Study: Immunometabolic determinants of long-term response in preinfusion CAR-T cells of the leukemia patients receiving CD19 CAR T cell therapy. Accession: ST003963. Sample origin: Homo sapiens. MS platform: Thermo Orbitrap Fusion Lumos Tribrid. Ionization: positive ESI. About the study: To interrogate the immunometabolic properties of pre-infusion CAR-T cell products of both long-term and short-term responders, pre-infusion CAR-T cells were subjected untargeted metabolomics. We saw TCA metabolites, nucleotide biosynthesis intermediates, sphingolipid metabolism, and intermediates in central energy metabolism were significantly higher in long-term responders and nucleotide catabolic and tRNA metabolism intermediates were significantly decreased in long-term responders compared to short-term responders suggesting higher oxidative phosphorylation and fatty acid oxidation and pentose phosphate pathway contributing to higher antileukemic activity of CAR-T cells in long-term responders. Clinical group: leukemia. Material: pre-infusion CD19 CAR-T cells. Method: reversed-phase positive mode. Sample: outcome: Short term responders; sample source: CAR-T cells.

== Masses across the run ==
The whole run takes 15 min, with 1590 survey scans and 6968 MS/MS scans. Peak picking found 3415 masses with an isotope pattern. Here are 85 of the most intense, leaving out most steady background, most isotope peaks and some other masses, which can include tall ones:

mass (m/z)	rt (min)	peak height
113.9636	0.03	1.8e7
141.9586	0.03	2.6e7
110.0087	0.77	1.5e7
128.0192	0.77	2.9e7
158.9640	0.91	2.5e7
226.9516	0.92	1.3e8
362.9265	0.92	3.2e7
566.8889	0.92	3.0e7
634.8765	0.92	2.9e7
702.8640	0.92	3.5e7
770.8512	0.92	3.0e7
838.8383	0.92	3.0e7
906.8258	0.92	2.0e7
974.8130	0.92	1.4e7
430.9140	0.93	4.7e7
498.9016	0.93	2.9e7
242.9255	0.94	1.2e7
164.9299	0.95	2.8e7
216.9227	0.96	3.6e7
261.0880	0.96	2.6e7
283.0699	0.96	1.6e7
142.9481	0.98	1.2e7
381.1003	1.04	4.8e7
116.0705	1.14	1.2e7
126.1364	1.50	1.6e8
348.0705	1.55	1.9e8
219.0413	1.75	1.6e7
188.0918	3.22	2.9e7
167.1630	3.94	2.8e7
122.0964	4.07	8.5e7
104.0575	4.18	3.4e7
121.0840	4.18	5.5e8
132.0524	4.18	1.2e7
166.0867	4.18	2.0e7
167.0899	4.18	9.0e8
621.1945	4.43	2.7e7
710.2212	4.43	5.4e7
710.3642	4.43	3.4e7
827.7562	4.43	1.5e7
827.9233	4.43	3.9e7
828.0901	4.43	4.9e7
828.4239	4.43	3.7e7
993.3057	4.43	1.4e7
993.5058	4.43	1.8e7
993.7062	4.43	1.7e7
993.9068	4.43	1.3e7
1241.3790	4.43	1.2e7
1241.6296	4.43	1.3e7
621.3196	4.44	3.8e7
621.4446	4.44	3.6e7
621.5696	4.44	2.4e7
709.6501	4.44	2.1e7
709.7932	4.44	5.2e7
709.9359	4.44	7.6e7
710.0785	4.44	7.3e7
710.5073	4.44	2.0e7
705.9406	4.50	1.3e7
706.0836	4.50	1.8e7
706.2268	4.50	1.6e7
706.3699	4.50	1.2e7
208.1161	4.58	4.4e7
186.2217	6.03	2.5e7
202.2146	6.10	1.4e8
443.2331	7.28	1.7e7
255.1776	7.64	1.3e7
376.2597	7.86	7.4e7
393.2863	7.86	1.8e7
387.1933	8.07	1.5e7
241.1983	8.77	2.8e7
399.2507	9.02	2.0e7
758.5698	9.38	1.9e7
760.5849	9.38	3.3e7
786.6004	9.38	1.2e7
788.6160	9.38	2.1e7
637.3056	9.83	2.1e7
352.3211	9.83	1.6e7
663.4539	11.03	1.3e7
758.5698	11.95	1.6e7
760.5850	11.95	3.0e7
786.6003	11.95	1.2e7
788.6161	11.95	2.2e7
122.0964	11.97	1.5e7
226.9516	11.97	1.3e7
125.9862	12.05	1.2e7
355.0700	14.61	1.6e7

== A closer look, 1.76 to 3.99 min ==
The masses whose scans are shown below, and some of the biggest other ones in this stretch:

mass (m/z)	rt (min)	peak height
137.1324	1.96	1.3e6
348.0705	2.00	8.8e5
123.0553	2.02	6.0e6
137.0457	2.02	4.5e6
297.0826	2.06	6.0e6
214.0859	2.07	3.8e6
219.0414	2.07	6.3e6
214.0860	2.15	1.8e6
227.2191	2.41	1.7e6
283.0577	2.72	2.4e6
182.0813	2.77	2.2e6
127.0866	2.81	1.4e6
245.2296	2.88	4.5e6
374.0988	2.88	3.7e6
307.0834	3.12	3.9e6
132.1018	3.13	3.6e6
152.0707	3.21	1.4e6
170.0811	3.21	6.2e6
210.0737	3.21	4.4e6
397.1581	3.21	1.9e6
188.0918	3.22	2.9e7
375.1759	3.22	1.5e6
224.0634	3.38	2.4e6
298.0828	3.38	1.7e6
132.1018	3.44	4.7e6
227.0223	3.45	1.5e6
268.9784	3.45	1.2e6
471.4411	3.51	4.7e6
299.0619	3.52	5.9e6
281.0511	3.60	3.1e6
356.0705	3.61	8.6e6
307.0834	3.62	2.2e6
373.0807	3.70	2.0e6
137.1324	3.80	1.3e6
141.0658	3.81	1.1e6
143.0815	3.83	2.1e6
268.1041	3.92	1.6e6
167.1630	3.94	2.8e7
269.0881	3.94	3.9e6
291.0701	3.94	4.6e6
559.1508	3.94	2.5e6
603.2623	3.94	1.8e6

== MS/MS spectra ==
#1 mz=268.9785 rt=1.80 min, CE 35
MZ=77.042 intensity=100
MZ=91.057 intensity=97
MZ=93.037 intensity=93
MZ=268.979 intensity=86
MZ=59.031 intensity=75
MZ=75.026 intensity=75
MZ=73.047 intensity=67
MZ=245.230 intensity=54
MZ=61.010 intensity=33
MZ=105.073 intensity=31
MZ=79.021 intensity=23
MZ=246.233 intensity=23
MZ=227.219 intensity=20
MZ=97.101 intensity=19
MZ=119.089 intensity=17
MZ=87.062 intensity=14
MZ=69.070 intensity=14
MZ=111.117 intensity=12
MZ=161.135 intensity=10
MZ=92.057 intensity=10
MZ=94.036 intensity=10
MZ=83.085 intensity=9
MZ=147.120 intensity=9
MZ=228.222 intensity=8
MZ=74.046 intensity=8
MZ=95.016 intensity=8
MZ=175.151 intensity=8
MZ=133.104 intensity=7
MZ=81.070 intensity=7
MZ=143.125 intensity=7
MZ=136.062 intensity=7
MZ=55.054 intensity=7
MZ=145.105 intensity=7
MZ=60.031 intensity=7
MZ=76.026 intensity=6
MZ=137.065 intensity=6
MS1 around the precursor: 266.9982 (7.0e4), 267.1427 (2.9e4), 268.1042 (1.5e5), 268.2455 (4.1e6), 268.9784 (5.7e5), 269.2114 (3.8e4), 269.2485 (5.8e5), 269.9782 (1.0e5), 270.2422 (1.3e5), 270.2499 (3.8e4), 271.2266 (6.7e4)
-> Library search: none. No formula scored well. By mass alone: 55.054 C4H7+. The spectrum may be mixed.

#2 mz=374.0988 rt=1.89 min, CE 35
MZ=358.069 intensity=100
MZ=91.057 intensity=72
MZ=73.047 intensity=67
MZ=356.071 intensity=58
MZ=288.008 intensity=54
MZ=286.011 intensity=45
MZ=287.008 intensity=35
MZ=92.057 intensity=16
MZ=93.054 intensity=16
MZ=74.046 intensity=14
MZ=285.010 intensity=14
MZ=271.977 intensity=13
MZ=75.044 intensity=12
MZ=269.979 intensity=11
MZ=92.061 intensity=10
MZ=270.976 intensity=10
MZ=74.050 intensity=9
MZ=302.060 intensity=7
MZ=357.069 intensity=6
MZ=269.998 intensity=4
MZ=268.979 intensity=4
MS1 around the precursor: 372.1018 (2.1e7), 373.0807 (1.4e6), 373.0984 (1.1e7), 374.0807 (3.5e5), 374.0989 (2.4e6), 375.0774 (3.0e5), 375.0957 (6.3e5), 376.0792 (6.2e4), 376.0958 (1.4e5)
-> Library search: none. No formula scored well. By mass alone: 93.054 C3H9O3+, 75.044 C3H7O2+.

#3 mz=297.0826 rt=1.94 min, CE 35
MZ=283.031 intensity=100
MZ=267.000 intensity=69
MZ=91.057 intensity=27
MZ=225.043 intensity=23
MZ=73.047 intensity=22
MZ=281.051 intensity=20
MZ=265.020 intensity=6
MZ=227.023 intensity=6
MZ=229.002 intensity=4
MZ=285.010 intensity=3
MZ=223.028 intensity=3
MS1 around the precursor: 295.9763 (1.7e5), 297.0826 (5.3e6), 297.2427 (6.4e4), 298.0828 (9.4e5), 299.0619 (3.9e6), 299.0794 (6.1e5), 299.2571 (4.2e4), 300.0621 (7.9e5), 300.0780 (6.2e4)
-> Reads as siloxane background ion.

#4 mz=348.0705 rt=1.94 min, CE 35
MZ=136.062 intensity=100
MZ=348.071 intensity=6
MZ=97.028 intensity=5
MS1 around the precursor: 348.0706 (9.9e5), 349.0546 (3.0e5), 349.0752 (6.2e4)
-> [M+H]+ of C10H14N5O7P; probably adenosine 5'-monophosphate, Nc1ncnc2c1ncn2C1OC(COP(=O)(O)O)C(O)C1O or a near isomer.
Candidates, with the chance of each:
- adenosine 5'-monophosphate, Nc1ncnc2c1ncn2C1OC(COP(=O)(O)O)C(O)C1O as [M+H]+ 38%
- 2'-Adenylic acid, Nc1ncnc2c1ncn2C1OC(CO)C(O)C1OP(=O)(O)O as [M+H]+ 7%
- 3'-AMP, Nc1ncnc2c1ncn2C1OC(CO)C(OP(=O)(O)O)C1O as [M+H]+ 4%
- Nc1ncnc2c1ncn2C1OC(CO)C(O[P+](O)(O)O)C1O as [M]+ 3%
- Alpha-adenosine monophosphate, Nc1ncnc2ncn(C3OC(COP(=O)(O)O)C(O)C3O)c12 as [M+H]+ 3%
- other 45%
Peak formulas, by exact mass:
- 97.028 = C5H5O2+
- 136.062 = C5H6N5+
- 348.071 = C10H15N5O7P+ precursor

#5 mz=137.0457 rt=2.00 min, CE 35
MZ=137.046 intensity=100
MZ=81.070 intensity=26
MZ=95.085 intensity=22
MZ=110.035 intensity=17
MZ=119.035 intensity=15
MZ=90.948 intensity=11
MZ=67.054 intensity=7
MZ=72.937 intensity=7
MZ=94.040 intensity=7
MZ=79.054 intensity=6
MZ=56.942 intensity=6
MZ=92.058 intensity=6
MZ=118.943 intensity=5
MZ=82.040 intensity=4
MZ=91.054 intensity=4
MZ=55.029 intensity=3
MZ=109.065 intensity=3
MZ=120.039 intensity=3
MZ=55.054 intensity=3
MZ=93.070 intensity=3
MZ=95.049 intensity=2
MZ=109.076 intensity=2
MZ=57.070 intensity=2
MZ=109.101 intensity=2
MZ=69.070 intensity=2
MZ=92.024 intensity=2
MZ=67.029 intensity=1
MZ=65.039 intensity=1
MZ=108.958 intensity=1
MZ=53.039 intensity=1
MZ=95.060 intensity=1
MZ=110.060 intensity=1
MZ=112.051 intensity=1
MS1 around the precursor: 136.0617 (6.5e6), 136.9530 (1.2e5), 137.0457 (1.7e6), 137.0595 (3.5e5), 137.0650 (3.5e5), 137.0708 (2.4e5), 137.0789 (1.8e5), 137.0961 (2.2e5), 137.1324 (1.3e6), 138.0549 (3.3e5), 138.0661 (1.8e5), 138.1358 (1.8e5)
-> Likely Hypoxanthine, Oc1ncnc2nc[nH]c12 (C5H4N4O, [M+H]+). The spectrum may be mixed.

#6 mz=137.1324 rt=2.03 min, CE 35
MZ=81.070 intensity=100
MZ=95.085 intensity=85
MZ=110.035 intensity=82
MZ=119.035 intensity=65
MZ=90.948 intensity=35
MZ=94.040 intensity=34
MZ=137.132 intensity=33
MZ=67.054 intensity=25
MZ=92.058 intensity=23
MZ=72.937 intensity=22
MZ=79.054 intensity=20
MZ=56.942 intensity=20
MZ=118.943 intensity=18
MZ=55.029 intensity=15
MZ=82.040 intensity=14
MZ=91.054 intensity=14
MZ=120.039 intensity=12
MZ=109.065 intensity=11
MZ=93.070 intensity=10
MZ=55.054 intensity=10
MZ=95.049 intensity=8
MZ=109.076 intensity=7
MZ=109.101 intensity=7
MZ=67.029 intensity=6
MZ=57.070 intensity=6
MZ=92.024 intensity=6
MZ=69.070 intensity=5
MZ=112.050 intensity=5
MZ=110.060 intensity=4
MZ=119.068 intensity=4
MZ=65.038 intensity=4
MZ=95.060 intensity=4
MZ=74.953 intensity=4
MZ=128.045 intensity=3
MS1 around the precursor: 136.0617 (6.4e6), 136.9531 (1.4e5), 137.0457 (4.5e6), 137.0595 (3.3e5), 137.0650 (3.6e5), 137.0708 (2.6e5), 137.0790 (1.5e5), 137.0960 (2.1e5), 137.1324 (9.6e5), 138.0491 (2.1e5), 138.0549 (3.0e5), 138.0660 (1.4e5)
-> Composition C10H17+; not identified further. The spectrum may be mixed.

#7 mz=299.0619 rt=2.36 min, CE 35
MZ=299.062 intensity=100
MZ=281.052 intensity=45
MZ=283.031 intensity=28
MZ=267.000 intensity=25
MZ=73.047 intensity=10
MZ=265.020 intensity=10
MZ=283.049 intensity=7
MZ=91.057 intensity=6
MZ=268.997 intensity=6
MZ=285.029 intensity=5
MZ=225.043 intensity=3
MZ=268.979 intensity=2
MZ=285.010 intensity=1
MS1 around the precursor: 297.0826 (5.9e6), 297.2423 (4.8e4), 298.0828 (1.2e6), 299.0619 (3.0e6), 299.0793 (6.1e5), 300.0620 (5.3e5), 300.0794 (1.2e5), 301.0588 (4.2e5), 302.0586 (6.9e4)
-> Reads as metal adduct ion.

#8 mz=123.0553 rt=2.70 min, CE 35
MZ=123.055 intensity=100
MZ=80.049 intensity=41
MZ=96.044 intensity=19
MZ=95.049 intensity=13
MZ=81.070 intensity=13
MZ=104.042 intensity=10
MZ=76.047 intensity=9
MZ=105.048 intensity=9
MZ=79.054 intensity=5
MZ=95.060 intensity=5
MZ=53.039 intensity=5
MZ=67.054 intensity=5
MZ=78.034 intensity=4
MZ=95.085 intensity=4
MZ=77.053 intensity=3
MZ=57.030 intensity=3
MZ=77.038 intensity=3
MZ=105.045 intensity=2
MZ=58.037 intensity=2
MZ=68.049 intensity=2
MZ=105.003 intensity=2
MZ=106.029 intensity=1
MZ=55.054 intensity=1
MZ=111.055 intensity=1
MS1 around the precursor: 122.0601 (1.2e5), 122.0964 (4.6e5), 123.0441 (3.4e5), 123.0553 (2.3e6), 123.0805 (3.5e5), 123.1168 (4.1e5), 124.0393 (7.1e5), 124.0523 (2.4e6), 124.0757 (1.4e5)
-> Likely formula C6H6N2O ([M+H]+, ion C6H7N2O+).
Candidates for C6H6N2O [M+H]+, with the chance of each:
- Nicotinamide, NC(=O)c1cccnc1 38%
- Isonicotinamide, NC(=O)c1ccncc1 6%
- other 56%
Peak formulas, by exact mass:
- 53.039 = C4H5+ (C2H2N2O lost)
- 67.054 = C5H7+ (CN2O lost)
- 68.049 = C4H6N+ (C2HNO lost)
- 78.034 = C5H4N+ (CH3NO lost)
- 80.049 = C5H6N+ (HNCO lost)
- 95.060 = C5H7N2+ (CO lost)
- 96.044 = C5H6NO+ (HCN lost)
- 123.055 = C6H7N2O+ precursor

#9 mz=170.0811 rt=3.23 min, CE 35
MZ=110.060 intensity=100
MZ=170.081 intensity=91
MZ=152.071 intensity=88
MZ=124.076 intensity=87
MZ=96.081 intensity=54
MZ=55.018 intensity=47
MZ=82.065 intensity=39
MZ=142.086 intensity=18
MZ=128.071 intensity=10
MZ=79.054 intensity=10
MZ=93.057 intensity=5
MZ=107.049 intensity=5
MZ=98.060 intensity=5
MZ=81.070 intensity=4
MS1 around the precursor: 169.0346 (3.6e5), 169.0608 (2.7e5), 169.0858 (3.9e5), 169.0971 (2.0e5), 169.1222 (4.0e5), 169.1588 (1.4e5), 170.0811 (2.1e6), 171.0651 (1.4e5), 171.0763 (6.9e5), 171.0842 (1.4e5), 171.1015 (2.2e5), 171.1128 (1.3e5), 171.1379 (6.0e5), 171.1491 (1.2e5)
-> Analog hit: Alaremycin 2 | CC(=O)NC(C)C(=O)CCC(=O)O | [M+H]+ | delta -18.0106 | -H2O. 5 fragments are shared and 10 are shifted. That gives C8H12NO3+. The scaffold is a hypothesis.
Peak formulas, by exact mass:
- 55.018 = C3H3O+ (C5H9NO2 lost)
- 82.065 = C5H8N+ (C3H4O3 lost)
- 110.060 = C6H8NO+ (C2H4O2 lost)
- 124.076 = C7H10NO+ (CH2O2 lost)
- 128.071 = C6H10NO2+ (C2H2O lost)
- 142.086 = C7H12NO2+ (CO lost)
- 152.071 = C8H10NO2+ (H2O lost)
- 170.081 = C8H12NO3+ precursor

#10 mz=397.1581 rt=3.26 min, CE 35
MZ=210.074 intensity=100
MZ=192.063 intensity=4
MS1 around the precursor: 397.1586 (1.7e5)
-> Composition C16H26N2NaO8+; not identified further.
Peak formulas, by exact mass:
- 210.074 = C8H13NNaO4+ (C8H13NO4 lost)

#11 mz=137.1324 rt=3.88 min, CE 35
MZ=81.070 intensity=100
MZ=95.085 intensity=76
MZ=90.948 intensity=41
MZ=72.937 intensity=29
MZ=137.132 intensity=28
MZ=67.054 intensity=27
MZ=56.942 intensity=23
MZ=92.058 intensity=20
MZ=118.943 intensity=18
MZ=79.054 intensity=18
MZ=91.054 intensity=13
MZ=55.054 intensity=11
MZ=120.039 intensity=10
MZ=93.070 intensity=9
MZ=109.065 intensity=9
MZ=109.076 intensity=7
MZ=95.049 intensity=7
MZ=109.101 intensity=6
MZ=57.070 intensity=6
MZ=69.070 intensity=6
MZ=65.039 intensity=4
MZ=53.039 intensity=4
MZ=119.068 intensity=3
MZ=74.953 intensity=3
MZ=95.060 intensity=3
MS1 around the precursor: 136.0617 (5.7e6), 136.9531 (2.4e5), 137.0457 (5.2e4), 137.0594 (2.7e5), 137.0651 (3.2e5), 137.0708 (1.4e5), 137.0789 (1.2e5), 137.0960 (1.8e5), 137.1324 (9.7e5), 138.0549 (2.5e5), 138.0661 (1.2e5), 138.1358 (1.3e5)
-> Composition C10H17+; not identified further.
Peak formulas, by exact mass:
- 55.054 = C4H7+ (C6H10 lost)
- 57.070 = C4H9+ (C6H8 lost)
- 65.039 = C5H5+ (C5H12 lost)
- 67.054 = C5H7+ (C5H10 lost)
- 69.070 = C5H9+ (C5H8 lost)
- 79.054 = C6H7+ (C4H10 lost)
- 81.070 = C6H9+ (C4H8 lost)
- 93.070 = C7H9+ (C3H8 lost)
- 95.085 = C7H11+ (C3H6 lost)
- 109.101 = C8H13+ (C2H4 lost)
- 137.132 = C10H17+ precursor

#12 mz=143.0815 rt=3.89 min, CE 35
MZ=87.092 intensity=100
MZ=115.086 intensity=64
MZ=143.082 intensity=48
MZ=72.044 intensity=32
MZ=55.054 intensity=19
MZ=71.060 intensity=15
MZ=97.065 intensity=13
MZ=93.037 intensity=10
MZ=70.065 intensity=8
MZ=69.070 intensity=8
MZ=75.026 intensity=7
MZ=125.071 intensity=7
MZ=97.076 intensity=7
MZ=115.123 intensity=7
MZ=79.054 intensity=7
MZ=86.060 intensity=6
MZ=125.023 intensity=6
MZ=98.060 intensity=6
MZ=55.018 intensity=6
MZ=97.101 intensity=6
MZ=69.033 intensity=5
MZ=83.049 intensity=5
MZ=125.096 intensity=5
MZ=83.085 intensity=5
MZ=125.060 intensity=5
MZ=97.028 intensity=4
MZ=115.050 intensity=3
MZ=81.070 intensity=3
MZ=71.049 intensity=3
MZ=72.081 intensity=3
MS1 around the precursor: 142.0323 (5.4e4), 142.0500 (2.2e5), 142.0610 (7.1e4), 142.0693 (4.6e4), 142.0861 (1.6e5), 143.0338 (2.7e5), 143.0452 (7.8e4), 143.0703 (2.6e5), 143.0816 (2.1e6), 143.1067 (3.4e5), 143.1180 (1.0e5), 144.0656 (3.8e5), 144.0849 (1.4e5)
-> Composition C6H11N2O2+; not identified further.
Peak formulas, by exact mass:
- 55.018 = C3H3O+ (C3H8N2O lost)
- 55.054 = C4H7+ (C2H4N2O2 lost)
- 69.033 = C4H5O+ (C2H6N2O lost)
- 69.070 = C5H9+ (CH2N2O2 lost)
- 70.065 = C4H8N+ (C2H3NO2 lost)
- 71.060 = C3H7N2+ (C3H4O2 lost)
- 72.044 = C3H6NO+ (C3H5NO lost)
- 83.049 = C5H7O+ (CH4N2O lost)
- 86.060 = C4H8NO+ (C2H3NO lost)
- 87.092 = C4H11N2+ (C2O2 lost)
- 97.028 = C5H5O2+ (CH6N2 lost)
- 97.076 = C5H9N2+ (CH2O2 lost)
- 98.060 = C5H8NO+ (CH3NO lost)
- 115.086 = C5H11N2O+ (CO lost)
- 125.071 = C6H9N2O+ (H2O lost)
- 143.082 = C6H11N2O2+ precursor

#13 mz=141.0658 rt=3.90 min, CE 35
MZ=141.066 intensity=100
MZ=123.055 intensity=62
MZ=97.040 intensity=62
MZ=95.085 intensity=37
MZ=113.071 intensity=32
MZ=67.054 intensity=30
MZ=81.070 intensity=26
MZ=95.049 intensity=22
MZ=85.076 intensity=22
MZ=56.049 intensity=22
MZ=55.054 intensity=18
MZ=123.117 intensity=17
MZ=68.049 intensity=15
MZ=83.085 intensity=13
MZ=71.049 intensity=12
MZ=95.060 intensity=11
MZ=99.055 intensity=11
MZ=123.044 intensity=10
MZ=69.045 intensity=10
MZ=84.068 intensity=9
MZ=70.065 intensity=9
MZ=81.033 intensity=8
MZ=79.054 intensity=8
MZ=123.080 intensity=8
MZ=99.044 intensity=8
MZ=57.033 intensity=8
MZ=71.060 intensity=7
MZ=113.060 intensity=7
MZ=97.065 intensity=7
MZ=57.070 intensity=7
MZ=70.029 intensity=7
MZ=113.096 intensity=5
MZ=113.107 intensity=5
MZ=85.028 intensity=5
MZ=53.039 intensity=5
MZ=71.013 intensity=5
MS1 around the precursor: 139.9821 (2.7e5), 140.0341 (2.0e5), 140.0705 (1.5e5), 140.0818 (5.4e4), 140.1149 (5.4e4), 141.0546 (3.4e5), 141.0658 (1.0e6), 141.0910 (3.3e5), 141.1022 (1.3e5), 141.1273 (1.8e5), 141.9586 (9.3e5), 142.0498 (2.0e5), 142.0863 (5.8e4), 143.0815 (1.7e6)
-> Composition C6H9N2O2+; not identified further.
Peak formulas, by exact mass:
- 53.039 = C4H5+ (C2H4N2O2 lost)
- 55.054 = C4H7+ (C2H2N2O2 lost)
- 56.049 = C3H6N+ (C3H3NO2 lost)
- 57.033 = C3H5O+ (C3H4N2O lost)
- 57.070 = C4H9+ (C2N2O2 lost)
- 67.054 = C5H7+ (CH2N2O2 lost)
- 68.049 = C4H6N+ (C2H3NO2 lost)
- 69.045 = C3H5N2+ (C3H4O2 lost)
- 70.029 = C3H4NO+ (C3H5NO lost)
- 70.065 = C4H8N+ (C2HNO2 lost)
- 71.013 = C3H3O2+ (C3H6N2 lost)
- 71.049 = C4H7O+ (C2H2N2O lost)
- 71.060 = C3H7N2+ (C3H2O2 lost)
- 81.033 = C5H5O+ (CH4N2O lost)
- 85.028 = C4H5O2+ (C2H4N2 lost)
- 85.076 = C4H9N2+ (C2O2 lost)
- 95.060 = C5H7N2+ (CH2O2 lost)
- 97.040 = C4H5N2O+ (C2H4O lost)
- 99.055 = C4H7N2O+ (C2H2O lost)
- 113.071 = C5H9N2O+ (CO lost)
- 123.055 = C6H7N2O+ (H2O lost)
- 141.066 = C6H9N2O2+ precursor

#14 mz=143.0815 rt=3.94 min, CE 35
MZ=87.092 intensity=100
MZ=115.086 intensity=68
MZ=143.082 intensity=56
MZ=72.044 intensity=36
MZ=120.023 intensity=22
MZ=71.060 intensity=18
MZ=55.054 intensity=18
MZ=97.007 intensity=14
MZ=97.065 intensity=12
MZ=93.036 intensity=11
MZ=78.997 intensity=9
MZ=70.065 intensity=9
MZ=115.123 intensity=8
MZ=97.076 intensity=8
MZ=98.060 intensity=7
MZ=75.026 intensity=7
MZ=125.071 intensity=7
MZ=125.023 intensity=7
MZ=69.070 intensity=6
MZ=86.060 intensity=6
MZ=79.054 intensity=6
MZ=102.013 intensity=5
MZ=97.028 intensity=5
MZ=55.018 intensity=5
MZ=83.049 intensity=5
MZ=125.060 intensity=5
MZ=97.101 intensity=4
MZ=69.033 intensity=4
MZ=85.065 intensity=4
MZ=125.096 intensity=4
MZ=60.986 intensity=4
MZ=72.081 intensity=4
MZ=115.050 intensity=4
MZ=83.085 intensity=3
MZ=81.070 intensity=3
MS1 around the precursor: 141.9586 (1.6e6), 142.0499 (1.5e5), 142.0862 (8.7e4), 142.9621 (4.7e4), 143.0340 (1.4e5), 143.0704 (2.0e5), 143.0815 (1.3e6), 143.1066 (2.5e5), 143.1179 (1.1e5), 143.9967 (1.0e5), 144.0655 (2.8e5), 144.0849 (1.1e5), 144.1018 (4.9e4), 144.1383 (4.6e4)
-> Composition C6H11N2O2+; not identified further.
Peak formulas, by exact mass:
- 55.018 = C3H3O+ (C3H8N2O lost)
- 55.054 = C4H7+ (C2H4N2O2 lost)
- 69.033 = C4H5O+ (C2H6N2O lost)
- 69.070 = C5H9+ (CH2N2O2 lost)
- 70.065 = C4H8N+ (C2H3NO2 lost)
- 71.060 = C3H7N2+ (C3H4O2 lost)
- 72.044 = C3H6NO+ (C3H5NO lost)
- 83.049 = C5H7O+ (CH4N2O lost)
- 85.065 = C5H9O+ (CH2N2O lost)
- 86.060 = C4H8NO+ (C2H3NO lost)
- 87.092 = C4H11N2+ (C2O2 lost)
- 97.028 = C5H5O2+ (CH6N2 lost)
- 97.076 = C5H9N2+ (CH2O2 lost)
- 98.060 = C5H8NO+ (CH3NO lost)
- 115.086 = C5H11N2O+ (CO lost)
- 125.071 = C6H9N2O+ (H2O lost)
- 143.082 = C6H11N2O2+ precursor

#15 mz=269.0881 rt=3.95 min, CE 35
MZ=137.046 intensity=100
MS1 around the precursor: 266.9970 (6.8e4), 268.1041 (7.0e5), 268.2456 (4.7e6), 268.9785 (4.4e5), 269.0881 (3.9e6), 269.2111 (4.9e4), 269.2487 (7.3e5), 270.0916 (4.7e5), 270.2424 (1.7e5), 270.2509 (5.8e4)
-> Tentatively Inosine, O=c1nc[nH]c2c1ncn2C1OC(CO)C(O)C1O (C10H12N4O5, [M+H]+).
Candidates for C10H12N4O5 [M+H]+, with the chance of each:
- Inosine, O=c1nc[nH]c2c1ncn2C1OC(CO)C(O)C1O 63%
- Allopurinol riboside, OCC1OC(n2ncc3c(O)ncnc32)C(O)C1O 9%
- other 28%
Peak formulas, by exact mass:
- 137.046 = C5H5N4O+ (C5H8O4 lost)

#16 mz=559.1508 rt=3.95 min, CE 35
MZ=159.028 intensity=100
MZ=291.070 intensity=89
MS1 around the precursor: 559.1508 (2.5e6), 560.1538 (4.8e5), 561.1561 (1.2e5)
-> Elutes with scan 15, and the two masses fit one molecule, C10H12N4O5, as [M+H]+ there and [2M+Na]+ here. That would make the ion C20H24N8NaO10+.

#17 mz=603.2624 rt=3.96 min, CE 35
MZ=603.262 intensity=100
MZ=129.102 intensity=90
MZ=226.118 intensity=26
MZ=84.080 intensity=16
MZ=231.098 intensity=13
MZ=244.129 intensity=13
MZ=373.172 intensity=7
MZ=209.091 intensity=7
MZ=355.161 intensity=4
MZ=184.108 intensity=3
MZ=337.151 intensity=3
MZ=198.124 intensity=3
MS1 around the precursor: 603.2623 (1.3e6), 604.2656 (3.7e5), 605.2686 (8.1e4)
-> Likely formula C24H38N6O12 ([M+H]+, ion C24H39N6O12+).
Candidates for C24H38N6O12 [M+H]+, with the chance of each:
- NCCCCC(NC(=O)C(N)CC(=O)O)C(=O)NC(CCC(=O)O)C(=O)N1CCCC1C(=O)NC(CC(=O)O)C(=O)O (in silico) 10%
- other 90%
Peak formulas, by exact mass:
- 84.080 = C5H10N+
- 129.102 = C6H13N2O+
- 209.091 = C10H13N2O3+
- 226.118 = C10H16N3O3+
- 231.098 = C9H15N2O5+
- 244.129 = C10H18N3O4+
- 603.262 = C24H39N6O12+ precursor

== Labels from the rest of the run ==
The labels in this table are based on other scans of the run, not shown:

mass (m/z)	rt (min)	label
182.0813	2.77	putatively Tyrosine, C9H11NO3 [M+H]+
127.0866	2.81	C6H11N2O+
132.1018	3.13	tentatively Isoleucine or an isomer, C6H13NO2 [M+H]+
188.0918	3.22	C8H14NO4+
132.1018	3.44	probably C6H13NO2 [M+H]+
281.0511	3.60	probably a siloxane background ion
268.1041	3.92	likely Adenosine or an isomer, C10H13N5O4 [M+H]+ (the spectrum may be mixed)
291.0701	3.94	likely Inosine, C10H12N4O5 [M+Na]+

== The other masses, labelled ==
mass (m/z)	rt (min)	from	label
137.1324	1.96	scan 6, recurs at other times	probably C10H17+ (the spectrum may be mixed) (perhaps background, or a peak's tail)
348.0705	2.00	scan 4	likely adenosine 5'-monophosphate or an isomer, C10H14N5O7P [M+H]+
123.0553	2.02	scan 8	probably C6H6N2O [M+H]+
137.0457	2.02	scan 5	likely Hypoxanthine, C5H4N4O [M+H]+ (the spectrum may be mixed)
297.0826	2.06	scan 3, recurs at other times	probably a siloxane background ion (perhaps background, or a peak's tail)
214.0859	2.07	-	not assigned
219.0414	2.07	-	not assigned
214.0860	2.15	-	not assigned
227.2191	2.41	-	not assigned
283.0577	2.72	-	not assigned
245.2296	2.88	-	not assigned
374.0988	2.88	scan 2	not assigned
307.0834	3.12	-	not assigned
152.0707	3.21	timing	probably [M+H-2H2O]+ of the molecule that gives 188.0918 (C8H13NO4)
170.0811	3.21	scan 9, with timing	probably [M+H-H2O]+ of the molecule that gives 188.0918 (C8H13NO4)
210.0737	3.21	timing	probably [M+Na]+ of the molecule that gives 188.0918 (C8H13NO4)
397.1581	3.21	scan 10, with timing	probably [2M+Na]+ of the molecule that gives 188.0918 (C8H13NO4)
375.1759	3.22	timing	probably [2M+H]+ of the molecule that gives 188.0918 (C8H13NO4)
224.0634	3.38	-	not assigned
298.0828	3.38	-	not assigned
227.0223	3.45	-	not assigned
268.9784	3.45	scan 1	not assigned
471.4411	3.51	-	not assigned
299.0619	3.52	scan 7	probably a metal adduct ion
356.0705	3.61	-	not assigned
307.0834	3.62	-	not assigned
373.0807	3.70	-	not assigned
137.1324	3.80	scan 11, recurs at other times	C10H17+ (perhaps background, or a peak's tail)
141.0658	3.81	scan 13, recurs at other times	C6H9N2O2+ (perhaps background, or a peak's tail)
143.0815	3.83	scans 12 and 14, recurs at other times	C6H11N2O2+ (perhaps background, or a peak's tail)
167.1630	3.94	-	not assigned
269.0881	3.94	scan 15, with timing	probably [M+H]+ of the molecule that gives 291.0701 (likely Inosine)
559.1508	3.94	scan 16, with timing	probably [2M+Na]+ of the molecule that gives 291.0701 (likely Inosine)
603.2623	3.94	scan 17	probably C24H38N6O12 [M+H]+

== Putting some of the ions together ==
- At 3.22 min, 6 masses probably come from one molecule, C8H13NO4: 188.0918 [M+H]+, 210.0737 [M+Na]+, 170.0811 [M+H-H2O]+, 152.0707 [M+H-2H2O]+, 375.1759 [2M+H]+ and 397.1581 [2M+Na]+.
- At 3.94 min, 3 masses probably come from one molecule, likely Inosine (C10H12N4O5): 291.0701 [M+Na]+, 269.0881 [M+H]+ and 559.1508 [2M+Na]+.